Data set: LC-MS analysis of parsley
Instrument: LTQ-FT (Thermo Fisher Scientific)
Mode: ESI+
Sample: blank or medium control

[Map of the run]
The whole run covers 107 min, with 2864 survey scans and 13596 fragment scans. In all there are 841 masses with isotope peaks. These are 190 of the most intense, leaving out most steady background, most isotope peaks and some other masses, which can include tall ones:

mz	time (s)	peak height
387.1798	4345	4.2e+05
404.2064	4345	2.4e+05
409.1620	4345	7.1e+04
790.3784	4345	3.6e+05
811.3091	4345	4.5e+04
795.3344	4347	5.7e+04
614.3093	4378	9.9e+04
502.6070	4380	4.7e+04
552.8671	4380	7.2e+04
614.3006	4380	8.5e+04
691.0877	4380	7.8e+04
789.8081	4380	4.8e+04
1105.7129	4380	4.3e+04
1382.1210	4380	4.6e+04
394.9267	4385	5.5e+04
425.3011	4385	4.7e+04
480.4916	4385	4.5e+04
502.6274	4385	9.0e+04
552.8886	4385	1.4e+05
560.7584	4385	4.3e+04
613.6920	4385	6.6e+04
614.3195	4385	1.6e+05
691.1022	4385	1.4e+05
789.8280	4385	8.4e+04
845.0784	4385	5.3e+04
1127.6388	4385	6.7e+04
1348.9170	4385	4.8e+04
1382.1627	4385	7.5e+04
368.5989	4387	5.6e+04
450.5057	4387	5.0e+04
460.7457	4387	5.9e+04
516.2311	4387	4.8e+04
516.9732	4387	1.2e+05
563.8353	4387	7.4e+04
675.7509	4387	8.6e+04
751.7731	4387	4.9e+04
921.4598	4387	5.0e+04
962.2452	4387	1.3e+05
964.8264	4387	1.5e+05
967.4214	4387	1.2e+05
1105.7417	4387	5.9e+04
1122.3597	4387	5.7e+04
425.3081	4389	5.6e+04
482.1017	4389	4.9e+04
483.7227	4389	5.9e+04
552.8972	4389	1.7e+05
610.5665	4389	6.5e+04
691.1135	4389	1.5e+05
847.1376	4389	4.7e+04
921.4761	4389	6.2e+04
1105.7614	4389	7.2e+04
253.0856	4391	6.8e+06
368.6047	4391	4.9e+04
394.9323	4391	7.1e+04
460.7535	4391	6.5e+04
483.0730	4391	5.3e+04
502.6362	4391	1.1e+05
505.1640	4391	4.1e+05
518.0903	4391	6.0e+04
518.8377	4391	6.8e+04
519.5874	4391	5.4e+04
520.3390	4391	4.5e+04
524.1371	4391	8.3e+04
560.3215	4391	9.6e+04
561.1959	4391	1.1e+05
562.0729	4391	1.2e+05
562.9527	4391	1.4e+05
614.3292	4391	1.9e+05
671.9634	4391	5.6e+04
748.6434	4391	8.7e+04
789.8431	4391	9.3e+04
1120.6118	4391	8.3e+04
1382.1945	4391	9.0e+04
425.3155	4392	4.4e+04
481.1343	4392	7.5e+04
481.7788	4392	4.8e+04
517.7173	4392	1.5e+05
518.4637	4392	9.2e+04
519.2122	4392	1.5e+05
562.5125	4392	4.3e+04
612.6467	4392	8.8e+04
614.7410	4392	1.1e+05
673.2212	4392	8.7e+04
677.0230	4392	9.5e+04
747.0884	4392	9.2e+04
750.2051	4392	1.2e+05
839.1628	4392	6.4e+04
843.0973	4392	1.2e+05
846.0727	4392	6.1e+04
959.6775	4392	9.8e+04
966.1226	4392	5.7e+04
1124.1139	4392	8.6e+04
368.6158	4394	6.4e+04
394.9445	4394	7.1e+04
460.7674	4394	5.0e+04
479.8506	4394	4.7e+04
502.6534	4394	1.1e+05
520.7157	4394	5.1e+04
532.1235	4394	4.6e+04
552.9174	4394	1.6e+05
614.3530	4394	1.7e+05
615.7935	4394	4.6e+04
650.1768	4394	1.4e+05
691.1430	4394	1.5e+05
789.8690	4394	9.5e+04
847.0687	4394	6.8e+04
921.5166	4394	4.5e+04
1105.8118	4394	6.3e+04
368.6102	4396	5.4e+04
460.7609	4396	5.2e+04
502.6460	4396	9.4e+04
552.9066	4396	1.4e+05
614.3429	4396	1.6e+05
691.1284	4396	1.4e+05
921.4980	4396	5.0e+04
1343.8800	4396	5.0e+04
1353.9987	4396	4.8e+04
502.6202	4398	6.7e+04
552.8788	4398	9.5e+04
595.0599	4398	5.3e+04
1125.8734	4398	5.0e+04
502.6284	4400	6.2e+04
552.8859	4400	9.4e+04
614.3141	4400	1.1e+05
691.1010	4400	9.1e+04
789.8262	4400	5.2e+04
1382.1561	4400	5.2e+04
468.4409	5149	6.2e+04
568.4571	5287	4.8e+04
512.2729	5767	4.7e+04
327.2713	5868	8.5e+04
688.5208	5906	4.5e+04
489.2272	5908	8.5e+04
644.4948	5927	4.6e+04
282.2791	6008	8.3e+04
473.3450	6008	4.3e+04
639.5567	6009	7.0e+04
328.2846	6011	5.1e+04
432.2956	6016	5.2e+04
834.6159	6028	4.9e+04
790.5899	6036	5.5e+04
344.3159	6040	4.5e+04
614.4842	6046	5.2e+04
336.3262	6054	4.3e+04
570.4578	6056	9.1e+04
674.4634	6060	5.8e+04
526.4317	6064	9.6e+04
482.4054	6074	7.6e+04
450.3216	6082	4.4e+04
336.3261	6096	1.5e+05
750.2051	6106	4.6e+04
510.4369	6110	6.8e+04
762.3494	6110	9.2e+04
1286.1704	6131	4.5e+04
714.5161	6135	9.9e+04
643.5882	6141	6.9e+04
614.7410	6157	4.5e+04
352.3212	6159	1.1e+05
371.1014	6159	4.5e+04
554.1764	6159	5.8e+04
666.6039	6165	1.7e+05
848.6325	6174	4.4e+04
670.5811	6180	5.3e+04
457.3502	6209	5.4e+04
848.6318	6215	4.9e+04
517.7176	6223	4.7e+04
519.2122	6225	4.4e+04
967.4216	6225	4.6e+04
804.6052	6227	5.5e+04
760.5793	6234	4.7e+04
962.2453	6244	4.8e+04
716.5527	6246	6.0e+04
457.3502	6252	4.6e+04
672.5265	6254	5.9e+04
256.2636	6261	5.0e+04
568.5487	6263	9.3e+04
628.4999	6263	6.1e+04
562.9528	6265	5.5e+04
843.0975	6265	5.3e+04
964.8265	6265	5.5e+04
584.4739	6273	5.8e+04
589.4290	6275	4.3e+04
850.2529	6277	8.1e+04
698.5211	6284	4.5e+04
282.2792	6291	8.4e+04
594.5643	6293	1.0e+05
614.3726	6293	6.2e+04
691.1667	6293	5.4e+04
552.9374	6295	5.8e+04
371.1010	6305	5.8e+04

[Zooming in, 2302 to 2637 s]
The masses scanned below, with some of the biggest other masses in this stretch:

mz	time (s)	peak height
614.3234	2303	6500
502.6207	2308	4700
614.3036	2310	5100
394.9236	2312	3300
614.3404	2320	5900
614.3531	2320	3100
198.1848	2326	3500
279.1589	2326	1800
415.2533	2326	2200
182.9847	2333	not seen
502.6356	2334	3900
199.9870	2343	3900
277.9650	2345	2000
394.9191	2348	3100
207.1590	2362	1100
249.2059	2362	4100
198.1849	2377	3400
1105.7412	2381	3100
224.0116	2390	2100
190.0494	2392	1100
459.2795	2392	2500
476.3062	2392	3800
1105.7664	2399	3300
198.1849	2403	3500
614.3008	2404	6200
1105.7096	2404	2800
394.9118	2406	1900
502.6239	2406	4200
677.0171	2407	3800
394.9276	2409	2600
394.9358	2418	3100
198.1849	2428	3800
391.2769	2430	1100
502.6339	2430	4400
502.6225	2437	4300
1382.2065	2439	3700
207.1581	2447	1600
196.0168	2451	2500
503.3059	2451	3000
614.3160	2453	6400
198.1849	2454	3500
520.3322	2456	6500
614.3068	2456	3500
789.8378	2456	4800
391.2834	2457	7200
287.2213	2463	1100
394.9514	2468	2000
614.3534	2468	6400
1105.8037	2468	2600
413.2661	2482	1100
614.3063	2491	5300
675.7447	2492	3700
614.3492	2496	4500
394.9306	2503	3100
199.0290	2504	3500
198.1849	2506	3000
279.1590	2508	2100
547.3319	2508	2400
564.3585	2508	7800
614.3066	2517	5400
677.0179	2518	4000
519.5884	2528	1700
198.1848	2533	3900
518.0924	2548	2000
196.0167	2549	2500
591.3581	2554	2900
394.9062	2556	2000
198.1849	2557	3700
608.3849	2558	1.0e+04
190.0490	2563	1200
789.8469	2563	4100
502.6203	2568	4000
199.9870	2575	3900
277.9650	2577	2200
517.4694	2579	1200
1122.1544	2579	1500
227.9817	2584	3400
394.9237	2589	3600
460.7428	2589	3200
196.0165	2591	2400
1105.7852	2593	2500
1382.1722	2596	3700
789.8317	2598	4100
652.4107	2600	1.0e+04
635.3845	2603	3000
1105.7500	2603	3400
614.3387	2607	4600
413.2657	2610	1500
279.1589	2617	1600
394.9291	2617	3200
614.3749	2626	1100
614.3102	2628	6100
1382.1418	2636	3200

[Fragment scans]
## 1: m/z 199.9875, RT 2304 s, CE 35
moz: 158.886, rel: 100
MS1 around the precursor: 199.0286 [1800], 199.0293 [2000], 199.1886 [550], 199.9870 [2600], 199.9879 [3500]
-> Reads as inorganic or metal-containing ion. A better scan would help confirm this. Confidence 0.78.

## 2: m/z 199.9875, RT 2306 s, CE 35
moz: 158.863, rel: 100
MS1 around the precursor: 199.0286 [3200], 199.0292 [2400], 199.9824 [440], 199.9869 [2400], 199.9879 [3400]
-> Reads as inorganic or metal-containing ion. A better scan would help confirm this. Confidence 0.78.

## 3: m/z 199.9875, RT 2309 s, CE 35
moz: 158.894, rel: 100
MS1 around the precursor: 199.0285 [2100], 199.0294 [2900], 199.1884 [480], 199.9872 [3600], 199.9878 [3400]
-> Reads as inorganic or metal-containing ion. A better scan would help confirm this. Confidence 0.78. The spectrum may be mixed.

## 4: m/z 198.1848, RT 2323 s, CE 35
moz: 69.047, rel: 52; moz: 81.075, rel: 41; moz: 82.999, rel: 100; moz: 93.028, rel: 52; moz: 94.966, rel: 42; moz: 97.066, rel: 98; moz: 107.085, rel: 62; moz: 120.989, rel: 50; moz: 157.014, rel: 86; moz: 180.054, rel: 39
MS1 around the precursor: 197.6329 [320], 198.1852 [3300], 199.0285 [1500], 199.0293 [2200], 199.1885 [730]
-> Ion formula probably C12H24NO+. Some main peaks are unassigned, so the spectrum may be mixed.

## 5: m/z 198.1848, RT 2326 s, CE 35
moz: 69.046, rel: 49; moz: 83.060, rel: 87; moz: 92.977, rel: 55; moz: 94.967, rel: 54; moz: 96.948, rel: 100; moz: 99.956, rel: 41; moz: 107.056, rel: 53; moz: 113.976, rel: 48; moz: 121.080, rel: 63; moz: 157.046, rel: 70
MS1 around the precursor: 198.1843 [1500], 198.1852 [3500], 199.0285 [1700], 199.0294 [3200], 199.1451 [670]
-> Ion formula probably C12H24NO+. Some main peaks are unassigned, so the spectrum may be mixed.

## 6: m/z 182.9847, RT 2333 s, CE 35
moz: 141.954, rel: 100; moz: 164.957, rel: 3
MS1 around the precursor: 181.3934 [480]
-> Reads as inorganic or metal-containing ion. Confidence 0.65.

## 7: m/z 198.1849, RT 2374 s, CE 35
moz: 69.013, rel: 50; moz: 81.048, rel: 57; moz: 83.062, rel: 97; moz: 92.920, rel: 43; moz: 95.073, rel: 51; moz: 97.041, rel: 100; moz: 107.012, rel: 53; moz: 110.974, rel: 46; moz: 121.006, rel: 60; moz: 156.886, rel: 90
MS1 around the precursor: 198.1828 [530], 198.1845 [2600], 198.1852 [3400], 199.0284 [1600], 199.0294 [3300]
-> Ion formula probably C12H24NO+. Some main peaks are unassigned, so the spectrum may be mixed.

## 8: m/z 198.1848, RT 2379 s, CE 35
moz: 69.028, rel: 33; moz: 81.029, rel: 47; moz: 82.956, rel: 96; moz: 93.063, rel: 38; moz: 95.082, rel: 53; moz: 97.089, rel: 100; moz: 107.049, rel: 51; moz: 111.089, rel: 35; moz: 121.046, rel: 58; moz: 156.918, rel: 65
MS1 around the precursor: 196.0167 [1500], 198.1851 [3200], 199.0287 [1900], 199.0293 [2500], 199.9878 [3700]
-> Ion formula probably C12H24NO+. Some main peaks are unassigned, so the spectrum may be mixed.

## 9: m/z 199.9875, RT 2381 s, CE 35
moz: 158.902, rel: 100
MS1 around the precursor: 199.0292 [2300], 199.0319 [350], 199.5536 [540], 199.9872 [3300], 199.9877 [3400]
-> Reads as inorganic or metal-containing ion. A better scan would help confirm this. Confidence 0.78. The spectrum may be mixed.

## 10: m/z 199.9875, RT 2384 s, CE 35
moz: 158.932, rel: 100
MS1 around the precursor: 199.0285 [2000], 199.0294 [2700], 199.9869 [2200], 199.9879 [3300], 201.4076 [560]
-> Reads as inorganic or metal-containing ion. Confidence 0.80.

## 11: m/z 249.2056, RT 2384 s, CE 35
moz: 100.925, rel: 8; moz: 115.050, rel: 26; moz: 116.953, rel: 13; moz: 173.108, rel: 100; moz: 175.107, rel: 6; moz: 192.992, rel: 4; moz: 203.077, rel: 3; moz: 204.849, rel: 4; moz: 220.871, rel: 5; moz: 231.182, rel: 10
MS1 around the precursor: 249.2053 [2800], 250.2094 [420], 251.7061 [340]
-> Formula: undetermined. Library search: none.

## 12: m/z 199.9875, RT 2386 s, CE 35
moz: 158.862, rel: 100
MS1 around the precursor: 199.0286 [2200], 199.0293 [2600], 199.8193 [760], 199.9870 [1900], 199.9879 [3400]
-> Reads as inorganic or metal-containing ion. A better scan would help confirm this. Confidence 0.78. The spectrum may be mixed.

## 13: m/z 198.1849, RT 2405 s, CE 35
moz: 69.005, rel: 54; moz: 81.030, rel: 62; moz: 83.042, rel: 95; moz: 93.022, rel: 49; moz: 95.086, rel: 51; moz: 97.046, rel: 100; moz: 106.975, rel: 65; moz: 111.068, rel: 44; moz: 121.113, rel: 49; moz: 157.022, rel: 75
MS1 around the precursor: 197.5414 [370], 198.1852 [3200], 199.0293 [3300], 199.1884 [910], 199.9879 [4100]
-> Ion formula probably C12H24NO+. Some main peaks are unassigned, so the spectrum may be mixed.

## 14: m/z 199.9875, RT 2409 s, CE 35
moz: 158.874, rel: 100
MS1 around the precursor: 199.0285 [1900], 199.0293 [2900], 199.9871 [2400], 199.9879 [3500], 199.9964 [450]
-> Reads as inorganic or metal-containing ion. A better scan would help confirm this. Confidence 0.78. The spectrum may be mixed.

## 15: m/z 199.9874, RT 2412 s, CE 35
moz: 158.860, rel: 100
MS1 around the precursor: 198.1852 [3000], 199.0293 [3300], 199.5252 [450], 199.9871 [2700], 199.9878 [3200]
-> Reads as inorganic or metal-containing ion. A better scan would help confirm this. Confidence 0.78. The spectrum may be mixed.

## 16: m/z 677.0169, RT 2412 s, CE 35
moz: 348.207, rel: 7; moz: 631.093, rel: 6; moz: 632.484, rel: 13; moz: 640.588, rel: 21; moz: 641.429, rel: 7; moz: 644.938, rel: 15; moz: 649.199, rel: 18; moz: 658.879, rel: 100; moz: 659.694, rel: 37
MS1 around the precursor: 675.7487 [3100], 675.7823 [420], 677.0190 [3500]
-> Reads as inorganic or metal-containing ion. Confidence 0.65.

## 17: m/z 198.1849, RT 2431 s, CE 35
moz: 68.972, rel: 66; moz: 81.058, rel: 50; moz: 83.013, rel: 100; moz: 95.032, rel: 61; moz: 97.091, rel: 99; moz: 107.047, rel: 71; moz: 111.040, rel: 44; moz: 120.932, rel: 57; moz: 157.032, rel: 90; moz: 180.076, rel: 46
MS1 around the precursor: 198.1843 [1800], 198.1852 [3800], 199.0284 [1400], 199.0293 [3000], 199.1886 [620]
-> Formula: undetermined. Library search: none.

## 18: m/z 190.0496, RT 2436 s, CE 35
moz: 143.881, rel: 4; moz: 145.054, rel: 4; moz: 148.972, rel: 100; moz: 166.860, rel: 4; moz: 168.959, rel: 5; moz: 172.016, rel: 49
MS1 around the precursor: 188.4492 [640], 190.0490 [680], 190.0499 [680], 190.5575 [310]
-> Ion formula probably C10H8NO3+. Some main peaks are unassigned, so the spectrum may be mixed. The spectrum may be mixed.

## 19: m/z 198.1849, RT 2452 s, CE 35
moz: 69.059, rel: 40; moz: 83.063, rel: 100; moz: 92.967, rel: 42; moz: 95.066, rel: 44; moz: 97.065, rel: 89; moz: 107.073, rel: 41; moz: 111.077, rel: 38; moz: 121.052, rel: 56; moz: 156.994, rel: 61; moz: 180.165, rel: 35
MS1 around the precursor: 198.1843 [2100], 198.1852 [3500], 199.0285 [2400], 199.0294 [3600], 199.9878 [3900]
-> Ion formula probably C12H24NO+. Some main peaks are unassigned, so the spectrum may be mixed.

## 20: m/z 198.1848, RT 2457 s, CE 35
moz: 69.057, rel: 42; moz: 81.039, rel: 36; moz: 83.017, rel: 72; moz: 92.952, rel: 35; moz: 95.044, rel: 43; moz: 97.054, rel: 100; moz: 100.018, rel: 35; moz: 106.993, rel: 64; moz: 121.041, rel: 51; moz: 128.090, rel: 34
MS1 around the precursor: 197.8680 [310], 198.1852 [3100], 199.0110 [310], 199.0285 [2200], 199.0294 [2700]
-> Ion formula probably C12H24NO+. A better scan would help confirm this. Some main peaks are unassigned, so the spectrum may be mixed.

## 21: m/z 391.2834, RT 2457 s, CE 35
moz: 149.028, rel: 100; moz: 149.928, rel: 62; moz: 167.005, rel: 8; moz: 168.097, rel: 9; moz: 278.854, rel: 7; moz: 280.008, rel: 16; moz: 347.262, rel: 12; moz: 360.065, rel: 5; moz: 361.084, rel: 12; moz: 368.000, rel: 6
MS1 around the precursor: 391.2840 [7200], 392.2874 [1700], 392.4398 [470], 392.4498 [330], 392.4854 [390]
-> Ion formula probably C24H39O4+. Some main peaks are unassigned, so the spectrum may be mixed.

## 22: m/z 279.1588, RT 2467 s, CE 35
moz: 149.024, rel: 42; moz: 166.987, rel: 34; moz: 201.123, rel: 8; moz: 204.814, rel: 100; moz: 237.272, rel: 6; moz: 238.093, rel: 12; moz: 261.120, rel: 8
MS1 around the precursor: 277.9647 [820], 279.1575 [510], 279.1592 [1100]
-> Ion formula probably C16H23O4+. Some main peaks are unassigned, so the spectrum may be mixed.

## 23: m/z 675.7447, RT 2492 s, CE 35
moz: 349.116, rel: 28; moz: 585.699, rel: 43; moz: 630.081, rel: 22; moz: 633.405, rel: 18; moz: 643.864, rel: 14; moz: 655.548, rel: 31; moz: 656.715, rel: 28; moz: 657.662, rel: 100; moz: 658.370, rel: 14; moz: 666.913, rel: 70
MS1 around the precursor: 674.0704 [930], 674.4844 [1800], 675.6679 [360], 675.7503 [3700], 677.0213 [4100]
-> Reads as inorganic or metal-containing ion. Confidence 0.65.

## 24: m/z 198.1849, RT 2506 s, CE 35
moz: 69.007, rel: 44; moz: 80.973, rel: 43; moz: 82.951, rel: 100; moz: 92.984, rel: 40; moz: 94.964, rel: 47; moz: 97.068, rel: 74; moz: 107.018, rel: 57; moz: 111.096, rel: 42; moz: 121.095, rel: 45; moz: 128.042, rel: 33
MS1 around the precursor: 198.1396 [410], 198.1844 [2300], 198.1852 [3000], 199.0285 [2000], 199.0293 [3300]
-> Ion formula probably C12H24NO+. Some main peaks are unassigned, so the spectrum may be mixed. The spectrum may be mixed.

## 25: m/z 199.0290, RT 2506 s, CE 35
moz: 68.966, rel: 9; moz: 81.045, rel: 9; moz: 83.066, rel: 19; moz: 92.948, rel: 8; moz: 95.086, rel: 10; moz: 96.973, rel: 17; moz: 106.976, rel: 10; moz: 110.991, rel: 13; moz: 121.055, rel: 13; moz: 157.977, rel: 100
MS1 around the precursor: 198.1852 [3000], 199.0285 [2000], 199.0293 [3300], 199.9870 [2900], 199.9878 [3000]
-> Small ions: 81.045 C4H5N2+. Formula: undetermined. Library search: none.

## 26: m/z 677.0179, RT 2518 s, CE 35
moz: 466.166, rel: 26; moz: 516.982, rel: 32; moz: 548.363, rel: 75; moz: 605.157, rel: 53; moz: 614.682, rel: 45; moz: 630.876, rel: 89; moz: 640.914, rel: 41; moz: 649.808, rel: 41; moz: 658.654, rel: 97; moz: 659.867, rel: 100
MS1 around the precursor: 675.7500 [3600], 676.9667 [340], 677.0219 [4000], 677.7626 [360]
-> Reads as inorganic or metal-containing ion. Confidence 0.65.

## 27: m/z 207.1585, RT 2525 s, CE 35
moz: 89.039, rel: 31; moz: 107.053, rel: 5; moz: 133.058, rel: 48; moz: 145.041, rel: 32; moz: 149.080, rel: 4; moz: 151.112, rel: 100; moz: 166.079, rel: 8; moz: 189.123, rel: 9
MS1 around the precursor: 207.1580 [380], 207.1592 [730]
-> Ion formula probably C10H23O4+. A better scan would help confirm this.

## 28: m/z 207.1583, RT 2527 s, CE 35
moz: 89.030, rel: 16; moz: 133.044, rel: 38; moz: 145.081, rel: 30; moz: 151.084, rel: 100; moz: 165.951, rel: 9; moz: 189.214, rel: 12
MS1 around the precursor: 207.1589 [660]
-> Ion formula probably C10H23O4+. A better scan would help confirm this. Some main peaks are unassigned, so the spectrum may be mixed.

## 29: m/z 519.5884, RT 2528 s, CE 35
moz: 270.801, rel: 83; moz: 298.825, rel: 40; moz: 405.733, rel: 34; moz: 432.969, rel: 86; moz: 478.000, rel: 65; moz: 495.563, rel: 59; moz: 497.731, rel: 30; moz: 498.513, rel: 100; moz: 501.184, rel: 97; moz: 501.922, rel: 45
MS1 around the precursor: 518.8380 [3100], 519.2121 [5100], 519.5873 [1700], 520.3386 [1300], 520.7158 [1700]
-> Reads as inorganic or metal-containing ion. Confidence 0.65. The spectrum may be mixed.

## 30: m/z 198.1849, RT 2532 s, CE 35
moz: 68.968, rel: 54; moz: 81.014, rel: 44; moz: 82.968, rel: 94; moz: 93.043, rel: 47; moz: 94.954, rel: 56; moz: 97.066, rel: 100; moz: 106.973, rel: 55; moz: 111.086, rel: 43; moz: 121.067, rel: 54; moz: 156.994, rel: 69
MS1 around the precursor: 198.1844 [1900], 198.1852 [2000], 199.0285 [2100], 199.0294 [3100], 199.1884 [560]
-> Ion formula probably C12H24NO+. Some main peaks are unassigned, so the spectrum may be mixed.

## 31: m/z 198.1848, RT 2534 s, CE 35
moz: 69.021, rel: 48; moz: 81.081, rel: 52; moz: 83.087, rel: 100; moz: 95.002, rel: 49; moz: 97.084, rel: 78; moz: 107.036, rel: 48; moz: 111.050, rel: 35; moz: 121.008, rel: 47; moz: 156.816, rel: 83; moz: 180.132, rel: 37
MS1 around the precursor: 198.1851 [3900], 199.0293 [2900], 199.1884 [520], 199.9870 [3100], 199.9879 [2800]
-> Ion formula probably C12H24NO+. Some main peaks are unassigned, so the spectrum may be mixed.

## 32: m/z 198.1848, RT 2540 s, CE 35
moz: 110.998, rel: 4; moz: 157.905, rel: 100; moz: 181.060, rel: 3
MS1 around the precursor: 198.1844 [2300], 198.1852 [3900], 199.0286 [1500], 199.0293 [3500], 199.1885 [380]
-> Ion formula probably C12H24NO+. Some main peaks are unassigned, so the spectrum may be mixed.

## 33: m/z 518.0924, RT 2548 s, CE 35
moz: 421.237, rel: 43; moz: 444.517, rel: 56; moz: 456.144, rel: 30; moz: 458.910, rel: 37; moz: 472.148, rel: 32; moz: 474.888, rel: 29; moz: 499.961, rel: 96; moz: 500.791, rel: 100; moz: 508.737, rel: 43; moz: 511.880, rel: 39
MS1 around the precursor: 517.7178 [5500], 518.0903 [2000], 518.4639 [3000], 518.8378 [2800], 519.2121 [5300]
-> Reads as inorganic or metal-containing ion. Confidence 0.65. The spectrum may be mixed.

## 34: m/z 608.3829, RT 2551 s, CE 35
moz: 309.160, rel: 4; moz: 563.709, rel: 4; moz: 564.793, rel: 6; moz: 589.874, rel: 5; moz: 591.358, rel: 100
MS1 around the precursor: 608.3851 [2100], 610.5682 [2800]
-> Mass differences fit NH3 to 591.358. Formula candidates: C39H50N3O3+, score 0.14. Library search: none.

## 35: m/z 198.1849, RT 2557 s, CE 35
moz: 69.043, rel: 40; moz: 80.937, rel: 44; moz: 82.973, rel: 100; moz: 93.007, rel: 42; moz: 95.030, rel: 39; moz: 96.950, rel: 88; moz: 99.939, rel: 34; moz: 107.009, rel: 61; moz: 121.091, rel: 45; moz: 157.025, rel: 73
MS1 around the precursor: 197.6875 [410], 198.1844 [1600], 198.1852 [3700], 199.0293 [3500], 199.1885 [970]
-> Ion formula probably C12H24NO+. Some main peaks are unassigned, so the spectrum may be mixed.

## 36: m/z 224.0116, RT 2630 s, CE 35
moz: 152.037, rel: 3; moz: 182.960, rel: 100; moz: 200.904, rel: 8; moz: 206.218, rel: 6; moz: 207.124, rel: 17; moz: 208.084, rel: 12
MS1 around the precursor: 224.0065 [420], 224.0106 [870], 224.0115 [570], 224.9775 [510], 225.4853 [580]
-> Reads as inorganic or metal-containing ion. Confidence 0.80. The spectrum may be mixed.

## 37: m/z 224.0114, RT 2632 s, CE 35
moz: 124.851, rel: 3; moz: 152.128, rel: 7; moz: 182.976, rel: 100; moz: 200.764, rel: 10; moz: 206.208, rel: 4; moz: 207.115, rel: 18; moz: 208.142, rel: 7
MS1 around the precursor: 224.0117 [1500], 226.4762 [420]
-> Reads as inorganic or metal-containing ion. A better scan would help confirm this. Confidence 0.78.

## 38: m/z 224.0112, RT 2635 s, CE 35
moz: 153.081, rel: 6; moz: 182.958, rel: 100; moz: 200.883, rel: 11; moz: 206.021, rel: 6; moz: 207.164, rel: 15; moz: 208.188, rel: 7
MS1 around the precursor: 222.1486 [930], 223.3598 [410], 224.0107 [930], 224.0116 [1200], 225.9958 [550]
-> Reads as inorganic or metal-containing ion. A better scan would help confirm this. Confidence 0.78. The spectrum may be mixed.

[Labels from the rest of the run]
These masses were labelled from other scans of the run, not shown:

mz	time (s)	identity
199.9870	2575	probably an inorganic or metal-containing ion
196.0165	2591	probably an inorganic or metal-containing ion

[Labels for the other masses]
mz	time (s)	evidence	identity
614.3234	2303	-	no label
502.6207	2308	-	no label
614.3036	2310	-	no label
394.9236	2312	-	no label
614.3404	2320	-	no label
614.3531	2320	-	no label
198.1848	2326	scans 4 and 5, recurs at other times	tentatively C12H24NO+ (the spectrum may be mixed) (perhaps background, or a peak's tail)
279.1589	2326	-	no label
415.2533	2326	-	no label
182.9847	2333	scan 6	probably an inorganic or metal-containing ion (not in the survey scan, so doubtful)
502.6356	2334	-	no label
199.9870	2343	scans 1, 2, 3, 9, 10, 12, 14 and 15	probably an inorganic or metal-containing ion
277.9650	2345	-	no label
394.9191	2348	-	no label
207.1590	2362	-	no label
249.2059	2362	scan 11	no label
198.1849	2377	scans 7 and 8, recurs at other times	tentatively C12H24NO+ (the spectrum may be mixed) (perhaps background, or a peak's tail)
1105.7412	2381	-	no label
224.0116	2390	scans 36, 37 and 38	probably an inorganic or metal-containing ion
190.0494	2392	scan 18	tentatively C10H8NO3+ (the spectrum may be mixed)
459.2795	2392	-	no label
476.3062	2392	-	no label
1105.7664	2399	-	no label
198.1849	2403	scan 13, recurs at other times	tentatively C12H24NO+ (the spectrum may be mixed) (perhaps background, or a peak's tail)
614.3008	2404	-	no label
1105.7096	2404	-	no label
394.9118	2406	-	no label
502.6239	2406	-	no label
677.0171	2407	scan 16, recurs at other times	probably an inorganic or metal-containing ion (perhaps background, or a peak's tail)
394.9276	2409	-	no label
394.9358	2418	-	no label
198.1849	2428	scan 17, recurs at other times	no label (perhaps background, or a peak's tail)
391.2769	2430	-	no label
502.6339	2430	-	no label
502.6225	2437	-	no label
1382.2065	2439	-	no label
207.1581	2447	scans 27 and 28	tentatively C10H23O4+
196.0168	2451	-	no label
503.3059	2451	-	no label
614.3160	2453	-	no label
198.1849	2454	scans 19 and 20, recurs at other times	tentatively C12H24NO+ (the spectrum may be mixed) (perhaps background, or a peak's tail)
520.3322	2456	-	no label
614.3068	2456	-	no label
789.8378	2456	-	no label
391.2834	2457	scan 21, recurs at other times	tentatively C24H39O4+ (the spectrum may be mixed) (perhaps background, or a peak's tail)
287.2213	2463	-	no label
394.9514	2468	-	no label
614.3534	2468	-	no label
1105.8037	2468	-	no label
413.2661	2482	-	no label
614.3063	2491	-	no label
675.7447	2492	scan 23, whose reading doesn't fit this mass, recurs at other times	no label (perhaps background, or a peak's tail)
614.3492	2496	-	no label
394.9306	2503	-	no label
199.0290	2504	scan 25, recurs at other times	no label (perhaps background, or a peak's tail)
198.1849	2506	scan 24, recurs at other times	tentatively C12H24NO+ (the spectrum may be mixed) (perhaps background, or a peak's tail)
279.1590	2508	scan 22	tentatively C16H23O4+ (the spectrum may be mixed)
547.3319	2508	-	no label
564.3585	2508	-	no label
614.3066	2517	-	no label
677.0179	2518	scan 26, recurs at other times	probably an inorganic or metal-containing ion (perhaps background, or a peak's tail)
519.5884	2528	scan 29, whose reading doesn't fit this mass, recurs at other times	no label (perhaps background, or a peak's tail)
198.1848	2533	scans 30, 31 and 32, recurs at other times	tentatively C12H24NO+ (the spectrum may be mixed) (perhaps background, or a peak's tail)
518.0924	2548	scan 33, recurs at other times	probably an inorganic or metal-containing ion (perhaps background, or a peak's tail)
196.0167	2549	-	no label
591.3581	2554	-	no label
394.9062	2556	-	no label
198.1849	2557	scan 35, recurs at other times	tentatively C12H24NO+ (the spectrum may be mixed) (perhaps background, or a peak's tail)
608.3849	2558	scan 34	no label
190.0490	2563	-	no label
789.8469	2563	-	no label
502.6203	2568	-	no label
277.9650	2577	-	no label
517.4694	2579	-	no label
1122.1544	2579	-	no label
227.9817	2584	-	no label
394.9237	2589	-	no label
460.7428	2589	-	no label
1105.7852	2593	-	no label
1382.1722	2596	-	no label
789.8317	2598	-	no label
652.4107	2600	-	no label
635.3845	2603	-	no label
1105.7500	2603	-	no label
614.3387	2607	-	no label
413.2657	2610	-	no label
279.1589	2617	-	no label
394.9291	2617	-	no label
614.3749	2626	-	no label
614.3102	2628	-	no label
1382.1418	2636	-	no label